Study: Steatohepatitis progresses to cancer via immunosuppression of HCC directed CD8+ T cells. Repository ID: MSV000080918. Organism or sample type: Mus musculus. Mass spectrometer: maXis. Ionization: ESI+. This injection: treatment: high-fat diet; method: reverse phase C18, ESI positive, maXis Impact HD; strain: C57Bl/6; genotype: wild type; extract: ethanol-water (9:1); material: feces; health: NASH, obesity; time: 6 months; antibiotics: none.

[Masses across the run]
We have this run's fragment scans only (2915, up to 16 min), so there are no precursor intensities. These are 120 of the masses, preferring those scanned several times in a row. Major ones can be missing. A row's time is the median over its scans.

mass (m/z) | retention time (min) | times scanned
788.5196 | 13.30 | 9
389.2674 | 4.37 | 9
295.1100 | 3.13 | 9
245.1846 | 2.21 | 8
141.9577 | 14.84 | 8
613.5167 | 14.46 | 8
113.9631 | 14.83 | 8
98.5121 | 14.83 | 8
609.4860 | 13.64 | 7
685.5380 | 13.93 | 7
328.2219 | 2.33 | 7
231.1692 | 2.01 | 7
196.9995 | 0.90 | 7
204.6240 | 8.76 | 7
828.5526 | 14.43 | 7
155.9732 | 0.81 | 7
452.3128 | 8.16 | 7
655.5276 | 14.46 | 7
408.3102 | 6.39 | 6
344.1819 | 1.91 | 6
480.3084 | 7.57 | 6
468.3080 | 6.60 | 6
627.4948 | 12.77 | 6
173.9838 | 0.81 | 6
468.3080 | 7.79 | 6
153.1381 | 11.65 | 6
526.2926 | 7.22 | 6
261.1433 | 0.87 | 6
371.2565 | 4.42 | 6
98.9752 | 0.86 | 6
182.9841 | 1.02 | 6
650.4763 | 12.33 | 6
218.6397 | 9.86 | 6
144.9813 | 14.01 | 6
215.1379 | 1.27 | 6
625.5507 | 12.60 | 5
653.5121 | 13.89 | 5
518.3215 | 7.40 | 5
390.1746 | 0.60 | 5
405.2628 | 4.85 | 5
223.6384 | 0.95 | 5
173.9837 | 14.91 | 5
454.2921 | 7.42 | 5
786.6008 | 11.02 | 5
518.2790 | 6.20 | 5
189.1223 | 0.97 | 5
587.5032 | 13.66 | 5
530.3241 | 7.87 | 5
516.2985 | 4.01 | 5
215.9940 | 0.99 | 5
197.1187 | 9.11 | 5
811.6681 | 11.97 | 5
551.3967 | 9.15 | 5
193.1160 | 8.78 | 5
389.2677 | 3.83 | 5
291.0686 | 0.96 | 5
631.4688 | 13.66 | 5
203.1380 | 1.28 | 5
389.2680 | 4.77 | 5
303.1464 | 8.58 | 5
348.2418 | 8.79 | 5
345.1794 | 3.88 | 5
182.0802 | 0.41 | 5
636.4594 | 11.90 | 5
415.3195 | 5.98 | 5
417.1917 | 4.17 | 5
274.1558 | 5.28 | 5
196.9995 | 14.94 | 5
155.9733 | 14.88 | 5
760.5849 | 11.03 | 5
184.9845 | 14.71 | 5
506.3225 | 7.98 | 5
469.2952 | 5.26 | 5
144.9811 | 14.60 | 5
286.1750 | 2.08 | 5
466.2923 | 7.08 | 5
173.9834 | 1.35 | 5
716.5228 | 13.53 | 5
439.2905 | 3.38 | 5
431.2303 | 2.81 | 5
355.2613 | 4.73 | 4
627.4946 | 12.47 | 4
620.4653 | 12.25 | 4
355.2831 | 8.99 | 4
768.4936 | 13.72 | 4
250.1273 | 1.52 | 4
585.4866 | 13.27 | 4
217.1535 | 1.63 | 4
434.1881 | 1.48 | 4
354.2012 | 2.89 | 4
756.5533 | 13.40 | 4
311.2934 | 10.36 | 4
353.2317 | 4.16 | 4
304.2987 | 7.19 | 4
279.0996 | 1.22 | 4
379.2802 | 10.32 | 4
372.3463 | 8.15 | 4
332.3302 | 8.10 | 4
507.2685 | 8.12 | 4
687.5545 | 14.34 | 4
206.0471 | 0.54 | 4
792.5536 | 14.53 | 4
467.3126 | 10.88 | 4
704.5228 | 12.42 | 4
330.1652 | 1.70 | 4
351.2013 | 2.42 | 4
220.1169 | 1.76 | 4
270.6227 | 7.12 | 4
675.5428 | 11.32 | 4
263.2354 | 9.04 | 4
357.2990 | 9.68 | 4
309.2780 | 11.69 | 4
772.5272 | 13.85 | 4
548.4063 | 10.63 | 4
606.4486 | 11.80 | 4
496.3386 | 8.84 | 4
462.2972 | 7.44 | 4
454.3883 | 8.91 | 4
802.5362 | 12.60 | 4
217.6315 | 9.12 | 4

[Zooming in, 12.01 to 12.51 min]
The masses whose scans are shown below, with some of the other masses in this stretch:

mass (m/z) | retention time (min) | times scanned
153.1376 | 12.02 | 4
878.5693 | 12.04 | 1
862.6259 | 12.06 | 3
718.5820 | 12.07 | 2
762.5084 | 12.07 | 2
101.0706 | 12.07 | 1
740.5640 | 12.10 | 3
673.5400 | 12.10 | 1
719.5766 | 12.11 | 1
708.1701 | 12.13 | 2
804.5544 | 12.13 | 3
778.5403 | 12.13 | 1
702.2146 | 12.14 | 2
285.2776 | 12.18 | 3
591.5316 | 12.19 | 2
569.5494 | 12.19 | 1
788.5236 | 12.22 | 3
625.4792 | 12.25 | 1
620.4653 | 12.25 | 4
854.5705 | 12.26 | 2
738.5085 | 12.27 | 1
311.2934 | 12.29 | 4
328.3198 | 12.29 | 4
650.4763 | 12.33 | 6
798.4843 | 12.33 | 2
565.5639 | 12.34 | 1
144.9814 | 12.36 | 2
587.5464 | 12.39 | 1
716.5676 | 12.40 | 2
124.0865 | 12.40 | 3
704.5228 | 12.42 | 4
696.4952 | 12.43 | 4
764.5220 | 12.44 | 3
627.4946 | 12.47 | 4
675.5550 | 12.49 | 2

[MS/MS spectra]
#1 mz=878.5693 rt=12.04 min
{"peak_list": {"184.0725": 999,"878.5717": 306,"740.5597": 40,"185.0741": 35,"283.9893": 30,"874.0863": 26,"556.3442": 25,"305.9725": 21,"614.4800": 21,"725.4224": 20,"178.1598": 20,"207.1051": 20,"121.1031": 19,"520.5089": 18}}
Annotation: Fragments are those of a phosphatidylcholine. Mass fits PC 44:12, C52H80NO8P, as [M+H]+.
Peaks:
184.0725: C5H15NO4P+
878.5717: precursor

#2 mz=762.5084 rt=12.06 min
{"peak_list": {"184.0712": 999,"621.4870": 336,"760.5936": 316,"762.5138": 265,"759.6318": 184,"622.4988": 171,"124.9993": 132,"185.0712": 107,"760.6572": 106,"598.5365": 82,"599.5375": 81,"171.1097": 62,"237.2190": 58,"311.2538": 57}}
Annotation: Ion formula C43H73NO8P+; adduct and structure open. (p = 0.96). Likely class: Glycerophospholipids. A better scan would help confirm this.
Peaks:
124.9993: C2H6O4P+
184.0712: C5H15NO4P+
237.2190: C16H29O+
599.5375: C40H71O3+
621.4870: C41H65O4+

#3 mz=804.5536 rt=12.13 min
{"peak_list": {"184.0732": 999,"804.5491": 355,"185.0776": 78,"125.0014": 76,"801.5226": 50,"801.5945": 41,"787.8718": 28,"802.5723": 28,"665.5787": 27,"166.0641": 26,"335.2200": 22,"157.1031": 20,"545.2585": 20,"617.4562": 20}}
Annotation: PC 38:7, C46H78NO8P, [M+H]+; phosphatidylcholine by its class-specific fragments. Sum composition; the individual chains are not resolved.
Peaks:
184.0732: C5H15NO4P+
804.5491: precursor

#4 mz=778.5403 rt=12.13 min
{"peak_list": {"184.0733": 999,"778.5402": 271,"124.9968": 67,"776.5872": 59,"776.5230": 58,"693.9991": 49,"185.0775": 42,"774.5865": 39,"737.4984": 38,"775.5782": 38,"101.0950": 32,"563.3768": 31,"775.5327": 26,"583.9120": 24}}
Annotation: PC 36:6, C44H76NO8P, [M+H]+; phosphatidylcholine by its class-specific fragments.

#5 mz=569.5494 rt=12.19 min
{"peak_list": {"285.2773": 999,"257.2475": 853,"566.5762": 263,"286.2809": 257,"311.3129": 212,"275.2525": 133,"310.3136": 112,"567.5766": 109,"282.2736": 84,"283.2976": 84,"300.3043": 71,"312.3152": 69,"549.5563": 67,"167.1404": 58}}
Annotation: Ion formula probably C36H73O4+. (p = 0.80).
Peaks:
257.2475: C16H33O2+
283.2976: C19H39O+
285.2773: C18H37O2+

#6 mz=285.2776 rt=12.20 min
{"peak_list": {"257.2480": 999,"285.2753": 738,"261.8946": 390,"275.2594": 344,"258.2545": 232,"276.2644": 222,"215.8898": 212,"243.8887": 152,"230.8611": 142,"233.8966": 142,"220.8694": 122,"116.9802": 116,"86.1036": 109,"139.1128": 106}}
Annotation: Tentatively ethyl hexadecanoate, CCCCCCCCCCCCCCCC(=O)OCC or a related isomer (C18H36O2, [M+H]+). Much of the strong signal is not assigned to this ion.

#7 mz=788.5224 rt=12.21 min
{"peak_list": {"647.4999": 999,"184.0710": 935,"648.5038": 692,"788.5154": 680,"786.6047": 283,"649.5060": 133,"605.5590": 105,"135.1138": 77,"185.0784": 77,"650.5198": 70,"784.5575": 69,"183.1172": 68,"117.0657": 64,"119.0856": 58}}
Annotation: Ion formula C45H75NO8P+; adduct and structure open. (p = 1.00). Likely class: Glycerophospholipids.
Peaks:
119.0856: C9H11+
183.1172: C14H15+
184.0710: C5H15NO4P+
185.0784: C9H13O4+
605.5590: C43H73O+
647.4999: C43H67O4+
648.5038: C39H71NO4P+
788.5154: precursor

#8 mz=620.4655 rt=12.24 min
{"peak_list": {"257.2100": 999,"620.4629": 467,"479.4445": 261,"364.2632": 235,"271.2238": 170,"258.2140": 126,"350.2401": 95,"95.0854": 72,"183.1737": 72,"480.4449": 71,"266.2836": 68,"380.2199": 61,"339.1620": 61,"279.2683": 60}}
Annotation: A weak lead: PE O-28:1, C33H66NO7P, [M+H]+. (p = 0.54).
Peaks:
95.0854: C7H11+
183.1737: C12H23O+
257.2100: C15H29O3+
266.2836: C18H36N+
271.2238: C16H31O3+
279.2683: C19H35O+
364.2632: C18H39NO4P+
380.2199: C17H35NO6P+
479.4445: C31H59O3+

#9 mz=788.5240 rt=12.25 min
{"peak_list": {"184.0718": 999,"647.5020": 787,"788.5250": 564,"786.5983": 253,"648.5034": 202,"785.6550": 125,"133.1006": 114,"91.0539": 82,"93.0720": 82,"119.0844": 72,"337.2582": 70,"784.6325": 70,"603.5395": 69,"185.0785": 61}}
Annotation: Ion formula probably C45H75NO8P+. (p = 0.80).
Peaks:
91.0539: C7H7+
119.0844: C9H11+
133.1006: C10H13+
184.0718: C5H15NO4P+
185.0785: C9H13O4+
647.5020: C43H67O4+
788.5250: precursor

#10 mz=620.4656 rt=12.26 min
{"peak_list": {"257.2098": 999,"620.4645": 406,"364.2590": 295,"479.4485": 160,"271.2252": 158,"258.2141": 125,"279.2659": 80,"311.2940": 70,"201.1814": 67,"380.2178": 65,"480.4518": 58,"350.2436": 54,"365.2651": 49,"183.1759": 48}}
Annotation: A weak lead: PE O-28:1, C33H66NO7P, [M+H]+. (p = 0.55).
Peaks:
257.2098: C15H29O3+
271.2252: C16H31O3+
279.2659: C19H35O+
311.2940: C20H39O2+
350.2436: C17H37NO4P+
364.2590: C18H39NO4P+
380.2178: C17H35NO6P+
479.4485: C31H59O3+
620.4645: precursor

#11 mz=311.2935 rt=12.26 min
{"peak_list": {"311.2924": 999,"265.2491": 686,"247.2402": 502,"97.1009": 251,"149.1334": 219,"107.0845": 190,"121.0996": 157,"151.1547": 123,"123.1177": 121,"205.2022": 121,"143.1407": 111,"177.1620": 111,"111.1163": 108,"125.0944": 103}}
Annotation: Ion formula C20H39O2+; adduct and structure open. (p = 0.96).
Peaks:
97.1009: C7H13+
107.0845: C8H11+
111.1163: C8H15+
121.0996: C9H13+
123.1177: C9H15+
125.0944: C8H13O+
149.1334: C11H17+
247.2402: C18H31+
311.2924: precursor

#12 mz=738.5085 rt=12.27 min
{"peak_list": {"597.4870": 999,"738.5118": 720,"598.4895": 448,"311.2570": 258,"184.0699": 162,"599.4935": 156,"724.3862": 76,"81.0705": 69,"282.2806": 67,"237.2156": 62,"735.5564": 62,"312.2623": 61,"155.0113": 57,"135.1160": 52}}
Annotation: Ion formula C41H73NO8P+; adduct and structure open. (p = 1.00).
Peaks:
81.0705: C6H9+
135.1160: C10H15+
282.2806: C18H36NO+
311.2570: C19H35O3+
597.4870: C39H65O4+
738.5118: precursor

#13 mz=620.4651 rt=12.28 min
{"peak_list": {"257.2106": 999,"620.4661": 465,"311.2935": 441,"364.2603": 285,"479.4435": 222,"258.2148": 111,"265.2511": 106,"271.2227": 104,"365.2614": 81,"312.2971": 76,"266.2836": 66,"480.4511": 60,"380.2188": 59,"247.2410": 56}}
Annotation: A weak lead: PE O-28:1, C33H66NO7P, [M+H]+. (p = 0.54).
Peaks:
247.2410: C18H31+
257.2106: C15H29O3+
265.2511: C18H33O+
266.2836: C18H36N+
311.2935: C20H39O2+
364.2603: C18H39NO4P+
380.2188: C17H35NO6P+
479.4435: C31H59O3+
620.4661: precursor

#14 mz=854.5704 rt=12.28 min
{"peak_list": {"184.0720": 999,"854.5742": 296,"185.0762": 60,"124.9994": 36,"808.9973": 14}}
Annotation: Lipid PC 42:10 (C50H80NO8P, [M+H]+); chains and positions are not fixed. (p = 0.95).
Peaks:
184.0720: C5H15NO4P+
854.5742: precursor

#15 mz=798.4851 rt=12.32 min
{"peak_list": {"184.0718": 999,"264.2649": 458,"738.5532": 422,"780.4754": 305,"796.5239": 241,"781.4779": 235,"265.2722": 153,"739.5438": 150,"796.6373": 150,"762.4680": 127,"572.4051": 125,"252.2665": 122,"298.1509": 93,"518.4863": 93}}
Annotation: Precursor loses H2O to 780.4754, 2 H2O to 762.4680.

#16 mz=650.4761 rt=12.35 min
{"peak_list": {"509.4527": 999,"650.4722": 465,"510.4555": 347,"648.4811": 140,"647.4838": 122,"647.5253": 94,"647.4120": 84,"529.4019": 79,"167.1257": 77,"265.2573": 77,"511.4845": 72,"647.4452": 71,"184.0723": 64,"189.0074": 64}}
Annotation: Ion formula probably C34H69NO8P+. (p = 0.74).
Peaks:
184.0723: C5H15NO4P+
509.4527: C32H61O4+
529.4019: C30H58O5P+
650.4722: precursor

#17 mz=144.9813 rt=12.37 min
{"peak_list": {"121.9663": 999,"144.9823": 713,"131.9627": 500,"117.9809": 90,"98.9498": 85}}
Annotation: Ion formula probably C2H7ClO3P+. A better scan would help confirm this. Much of the strong signal is not assigned to this ion.

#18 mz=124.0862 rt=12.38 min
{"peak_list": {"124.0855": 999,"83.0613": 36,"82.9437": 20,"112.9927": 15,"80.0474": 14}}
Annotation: Ion formula probably C6H10N3+.

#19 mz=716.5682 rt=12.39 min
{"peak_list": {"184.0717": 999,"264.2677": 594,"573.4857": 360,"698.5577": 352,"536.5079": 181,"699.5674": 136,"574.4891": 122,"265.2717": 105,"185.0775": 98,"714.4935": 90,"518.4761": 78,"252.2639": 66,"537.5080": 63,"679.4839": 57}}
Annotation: Precursor loses H2O to 698.5577, C6H12O6 to 536.5079.

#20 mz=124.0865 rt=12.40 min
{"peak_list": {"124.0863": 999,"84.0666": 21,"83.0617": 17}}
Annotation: Ion formula probably C6H10N3+. A better scan would help confirm this. (p = 0.87)

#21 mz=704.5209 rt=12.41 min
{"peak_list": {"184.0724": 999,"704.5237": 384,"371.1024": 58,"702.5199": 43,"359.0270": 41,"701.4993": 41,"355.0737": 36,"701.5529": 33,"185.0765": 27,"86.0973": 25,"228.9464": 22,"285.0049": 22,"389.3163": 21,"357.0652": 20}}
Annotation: Level 3: PC 30:1 | C38H74NO8P | [M+H]+. Sum composition; the individual chains are not resolved.
Peaks:
184.0724: C5H15NO4P+
704.5237: precursor

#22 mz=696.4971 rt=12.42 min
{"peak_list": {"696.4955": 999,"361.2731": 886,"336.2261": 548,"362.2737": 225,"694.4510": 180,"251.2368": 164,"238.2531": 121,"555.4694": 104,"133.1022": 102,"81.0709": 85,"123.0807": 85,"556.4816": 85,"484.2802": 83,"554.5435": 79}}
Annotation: Ion formula probably C39H71NO7P+. (p = 0.87).
Peaks:
81.0709: C6H9+
123.0807: C8H11O+
133.1022: C10H13+
238.2531: C16H32N+
251.2368: C17H31O+
336.2261: C16H35NO4P+
361.2731: C23H37O3+
484.2802: C25H43NO6P+
556.4816: C33H67NO3P+
696.4955: precursor

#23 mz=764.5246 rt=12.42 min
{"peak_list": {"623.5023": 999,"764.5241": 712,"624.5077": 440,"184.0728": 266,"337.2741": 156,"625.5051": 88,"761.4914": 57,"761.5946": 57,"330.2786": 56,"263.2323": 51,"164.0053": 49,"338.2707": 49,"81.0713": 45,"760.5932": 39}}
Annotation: Ion formula C43H75NO8P+; adduct and structure open. (p = 1.00). Likely class: Glycerophospholipids.
Peaks:
184.0728: C5H15NO4P+
330.2786: C22H36NO+
337.2741: C21H37O3+
338.2707: C20H36NO3+
623.5023: C41H67O4+
764.5241: precursor

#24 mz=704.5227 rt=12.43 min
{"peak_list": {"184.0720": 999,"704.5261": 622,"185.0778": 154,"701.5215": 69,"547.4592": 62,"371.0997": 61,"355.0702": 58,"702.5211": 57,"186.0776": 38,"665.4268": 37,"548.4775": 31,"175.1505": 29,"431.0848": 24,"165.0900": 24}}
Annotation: Fragments are those of a phosphatidylcholine. Mass fits PC 30:1, C38H74NO8P, as [M+H]+.
Peaks:
184.0720: C5H15NO4P+
704.5261: precursor

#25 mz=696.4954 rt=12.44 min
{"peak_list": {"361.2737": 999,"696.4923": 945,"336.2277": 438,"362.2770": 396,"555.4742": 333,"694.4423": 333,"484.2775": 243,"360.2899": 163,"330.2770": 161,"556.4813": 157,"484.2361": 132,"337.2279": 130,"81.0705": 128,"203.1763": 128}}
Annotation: Likely formula C39H70NO7P ([M+H]+, ion C39H71NO7P+). (p = 0.96). Likely class: Glycerophospholipids.
Peaks:
81.0705: C6H9+
330.2770: C22H36NO+
336.2277: C16H35NO4P+
360.2899: C23H38NO2+
361.2737: C23H37O3+
484.2775: C25H43NO6P+
555.4742: C37H63O3+
556.4813: C33H67NO3P+
696.4923: precursor

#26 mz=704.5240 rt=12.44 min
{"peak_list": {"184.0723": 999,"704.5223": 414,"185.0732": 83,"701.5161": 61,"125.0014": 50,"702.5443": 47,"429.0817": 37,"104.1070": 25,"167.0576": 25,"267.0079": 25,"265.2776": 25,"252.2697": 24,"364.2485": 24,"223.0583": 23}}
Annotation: [M+H]+ of PC 30:1, C38H74NO8P (rule-based lipid annotation). Only the total of carbons and double bonds is known.
Peaks:
184.0723: C5H15NO4P+
704.5223: precursor

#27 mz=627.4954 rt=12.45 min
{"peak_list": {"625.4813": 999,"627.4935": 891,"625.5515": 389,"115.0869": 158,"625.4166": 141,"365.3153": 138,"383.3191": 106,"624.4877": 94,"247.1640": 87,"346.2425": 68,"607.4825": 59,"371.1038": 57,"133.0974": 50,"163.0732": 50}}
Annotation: Ion formula probably C40H67O5+. A better scan would help confirm this.

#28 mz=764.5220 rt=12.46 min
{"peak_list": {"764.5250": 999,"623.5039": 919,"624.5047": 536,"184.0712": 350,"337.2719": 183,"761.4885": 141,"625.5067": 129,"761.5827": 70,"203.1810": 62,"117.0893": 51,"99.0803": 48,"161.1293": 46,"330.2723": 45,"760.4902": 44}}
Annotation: Ion formula C43H75NO8P+; adduct and structure open. (p = 1.00).
Peaks:
99.0803: C6H11O+
117.0893: C6H13O2+
184.0712: C5H15NO4P+
337.2719: C21H37O3+
623.5039: C41H67O4+
624.5047: C37H71NO4P+
764.5250: precursor

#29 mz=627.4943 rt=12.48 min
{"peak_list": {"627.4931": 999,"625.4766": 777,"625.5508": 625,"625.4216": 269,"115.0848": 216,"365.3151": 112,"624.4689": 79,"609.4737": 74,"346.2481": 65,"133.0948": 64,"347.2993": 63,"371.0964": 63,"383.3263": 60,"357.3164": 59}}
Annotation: Ion formula probably C40H67O5+. A better scan would help confirm this.

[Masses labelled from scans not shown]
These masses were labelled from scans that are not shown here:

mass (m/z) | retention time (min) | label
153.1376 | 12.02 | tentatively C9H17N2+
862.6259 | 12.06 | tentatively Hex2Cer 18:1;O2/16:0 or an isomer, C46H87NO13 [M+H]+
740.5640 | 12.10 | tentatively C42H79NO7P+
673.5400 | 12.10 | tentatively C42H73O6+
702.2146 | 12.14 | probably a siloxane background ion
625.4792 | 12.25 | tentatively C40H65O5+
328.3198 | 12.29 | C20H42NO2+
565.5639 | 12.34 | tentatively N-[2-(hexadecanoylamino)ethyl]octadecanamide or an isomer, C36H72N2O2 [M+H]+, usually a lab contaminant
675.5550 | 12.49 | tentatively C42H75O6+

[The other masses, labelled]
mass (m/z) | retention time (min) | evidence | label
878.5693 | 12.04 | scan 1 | PC 44:12, C52H80NO8P [M+H]+
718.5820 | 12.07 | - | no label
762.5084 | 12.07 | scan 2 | probably C43H73NO8P+
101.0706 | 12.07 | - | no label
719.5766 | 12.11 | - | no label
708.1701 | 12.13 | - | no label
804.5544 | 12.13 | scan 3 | PC 38:7, C46H78NO8P [M+H]+
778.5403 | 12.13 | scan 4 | PC 36:6, C44H76NO8P [M+H]+
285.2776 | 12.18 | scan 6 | tentatively ethyl hexadecanoate or an isomer, C18H36O2 [M+H]+ (the spectrum may be mixed)
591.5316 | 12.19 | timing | probably [2M+Na]+ of the molecule that gives 285.2776 (tentatively ethyl hexadecanoate or an isomer)
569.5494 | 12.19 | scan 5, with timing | probably [2M+H]+ of the molecule that gives 285.2776 (tentatively ethyl hexadecanoate or an isomer)
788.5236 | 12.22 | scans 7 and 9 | C45H75NO8P+
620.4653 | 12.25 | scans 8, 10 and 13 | tentatively PE O-28:1, C33H66NO7P [M+H]+
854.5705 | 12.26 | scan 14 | PC 42:10, C50H80NO8P [M+H]+
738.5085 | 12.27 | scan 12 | C41H73NO8P+
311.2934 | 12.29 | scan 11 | C20H39O2+
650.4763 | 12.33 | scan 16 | tentatively C34H69NO8P+
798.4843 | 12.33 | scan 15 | no label
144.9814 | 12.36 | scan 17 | tentatively C2H7ClO3P+ (the spectrum may be mixed)
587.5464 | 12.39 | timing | probably [M+Na]+ of the molecule that gives 565.5639 (tentatively N-[2-(hexadecanoylamino)ethyl]octadecanamide or an isomer), usually a lab contaminant
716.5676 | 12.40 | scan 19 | no label
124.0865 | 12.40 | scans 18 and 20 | tentatively C6H10N3+
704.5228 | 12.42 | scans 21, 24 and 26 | PC 30:1, C38H74NO8P [M+H]+
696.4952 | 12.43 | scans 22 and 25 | probably C39H70NO7P [M+H]+
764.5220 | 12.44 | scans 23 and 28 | C43H75NO8P+
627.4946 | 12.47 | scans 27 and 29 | tentatively C40H67O5+

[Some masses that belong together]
- At 12.18 min, 3 masses probably come from one molecule, tentatively ethyl hexadecanoate or an isomer (C18H36O2): 285.2776 [M+H]+, 569.5494 [2M+H]+ and 591.5316 [2M+Na]+.
- At 12.34 min, 2 masses probably come from one molecule, tentatively N-[2-(hexadecanoylamino)ethyl]octadecanamide or an isomer (C36H72N2O2), usually a lab contaminant: 565.5639 [M+H]+ and 587.5464 [M+Na]+.